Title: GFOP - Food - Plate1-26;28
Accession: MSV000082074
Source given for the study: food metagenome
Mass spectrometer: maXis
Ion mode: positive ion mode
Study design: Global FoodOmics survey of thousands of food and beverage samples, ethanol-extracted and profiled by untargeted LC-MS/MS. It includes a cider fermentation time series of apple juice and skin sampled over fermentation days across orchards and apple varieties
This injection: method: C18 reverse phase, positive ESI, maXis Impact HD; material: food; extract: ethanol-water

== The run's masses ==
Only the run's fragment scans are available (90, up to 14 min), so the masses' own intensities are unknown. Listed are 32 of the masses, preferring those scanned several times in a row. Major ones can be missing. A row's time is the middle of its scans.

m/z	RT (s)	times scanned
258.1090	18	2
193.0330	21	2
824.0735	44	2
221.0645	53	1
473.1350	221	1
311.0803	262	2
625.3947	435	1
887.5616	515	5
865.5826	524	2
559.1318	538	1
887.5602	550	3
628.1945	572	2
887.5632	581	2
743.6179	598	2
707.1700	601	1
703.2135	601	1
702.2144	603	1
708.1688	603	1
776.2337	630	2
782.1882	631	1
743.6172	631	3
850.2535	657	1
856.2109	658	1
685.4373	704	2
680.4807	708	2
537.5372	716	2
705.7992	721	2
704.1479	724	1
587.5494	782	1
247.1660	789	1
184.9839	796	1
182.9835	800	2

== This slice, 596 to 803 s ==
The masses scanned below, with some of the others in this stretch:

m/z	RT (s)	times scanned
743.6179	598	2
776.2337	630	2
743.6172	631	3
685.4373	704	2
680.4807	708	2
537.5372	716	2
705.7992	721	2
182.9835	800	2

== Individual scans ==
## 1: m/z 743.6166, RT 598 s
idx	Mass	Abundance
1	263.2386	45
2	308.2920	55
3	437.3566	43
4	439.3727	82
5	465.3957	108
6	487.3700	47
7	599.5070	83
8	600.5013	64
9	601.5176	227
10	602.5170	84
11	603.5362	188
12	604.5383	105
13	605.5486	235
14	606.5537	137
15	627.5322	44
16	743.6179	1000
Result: Ion formula probably C47H83O6+.
Peaks: 263.2386 C18H31O+; 465.3957 C29H53O4+; 599.5070 C39H67O4+ (loss of C8H16O2); 601.5176 C39H69O4+ (loss of C8H14O2); 603.5362 C39H71O4+ (loss of C8H12O2); 604.5383 C39H72O4+•; 605.5486 C39H73O4+ (loss of C8H10O2); 627.5322 C41H71O4+ (loss of C6H12O2); 743.6179 precursor

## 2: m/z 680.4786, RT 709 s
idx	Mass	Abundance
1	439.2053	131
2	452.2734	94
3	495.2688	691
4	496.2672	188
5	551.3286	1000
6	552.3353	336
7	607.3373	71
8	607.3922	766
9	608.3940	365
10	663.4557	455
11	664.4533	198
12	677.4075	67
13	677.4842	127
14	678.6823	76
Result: Likely Tris(2,4-di-tert-butylphenyl)phosphate, CC(C)(C)c1ccc(OP(=O)(Oc2ccc(C(C)(C)C)cc2C(C)(C)C)Oc2ccc(C(C)(C)C)cc2C(C)(C)C)c(C(C)(C)C)c1 (C42H63O4P, [M+NH4]+). Estimated probability 0.79. Class: Organic phosphoric acids and derivatives.
Peaks: 439.2053 C26H32O4P+; 495.2688 C30H40O4P+ (loss of C12H27N); 551.3286 C34H48O4P+ (loss of C8H19N); 552.3353 C34H49O4P+•; 607.3922 C38H56O4P+ (loss of C4H11N); 663.4557 C42H64O4P+ (loss of NH3)
Candidates for C42H63O4P [M+NH4]+, with the chance of each: 0.79 Tris(2,4-di-tert-butylphenyl)phosphate, CC(C)(C)c1ccc(OP(=O)(Oc2ccc(C(C)(C)C)cc2C(C)(C)C)Oc2ccc(C(C)(C)C)cc2C(C)(C)C)c(C(C)(C)C)c1; 0.21 none of these

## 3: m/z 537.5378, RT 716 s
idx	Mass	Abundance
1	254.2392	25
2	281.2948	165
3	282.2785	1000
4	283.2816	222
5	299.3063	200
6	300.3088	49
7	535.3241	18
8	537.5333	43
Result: Tentatively N-[2-(hexadecanoylamino)ethyl]hexadecanamide, CCCCCCCCCCCCCCCC(=O)NCCNC(=O)CCCCCCCCCCCCCCC or a related isomer (C34H68N2O2, [M+H]+). Estimated probability 0.68. Class: Fatty Acyls.
Peaks: 281.2948 C18H37N2+; 282.2785 C18H36NO+; 299.3063 C18H39N2O+; 537.5333 precursor

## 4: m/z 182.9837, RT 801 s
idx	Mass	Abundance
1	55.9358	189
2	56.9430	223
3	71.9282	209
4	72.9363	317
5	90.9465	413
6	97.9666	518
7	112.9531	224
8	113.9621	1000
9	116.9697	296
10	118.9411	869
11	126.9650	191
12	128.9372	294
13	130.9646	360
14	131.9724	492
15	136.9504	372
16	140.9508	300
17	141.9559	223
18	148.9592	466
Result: Reads as inorganic or metal-containing ion. Estimated probability 0.80.

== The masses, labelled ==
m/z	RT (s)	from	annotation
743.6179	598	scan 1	tentatively C47H83O6+
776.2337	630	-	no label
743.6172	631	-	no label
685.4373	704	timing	probably [M+Na]+ of the molecule that gives 680.4807 (likely Tris(2,4-di-tert-butylphenyl)phosphate), usually a lab contaminant
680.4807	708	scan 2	likely Tris(2,4-di-tert-butylphenyl)phosphate, C42H63O4P [M+NH4]+, usually a lab contaminant
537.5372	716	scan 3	tentatively N-[2-(hexadecanoylamino)ethyl]hexadecanamide or an isomer, C34H68N2O2 [M+H]+, usually a lab contaminant
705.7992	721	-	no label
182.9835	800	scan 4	probably an inorganic or metal-containing ion

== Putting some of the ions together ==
- At 708 s, 2 masses probably come from one molecule, likely Tris(2,4-di-tert-butylphenyl)phosphate (C42H63O4P), usually a lab contaminant: 680.4807 [M+NH4]+ and 685.4373 [M+Na]+.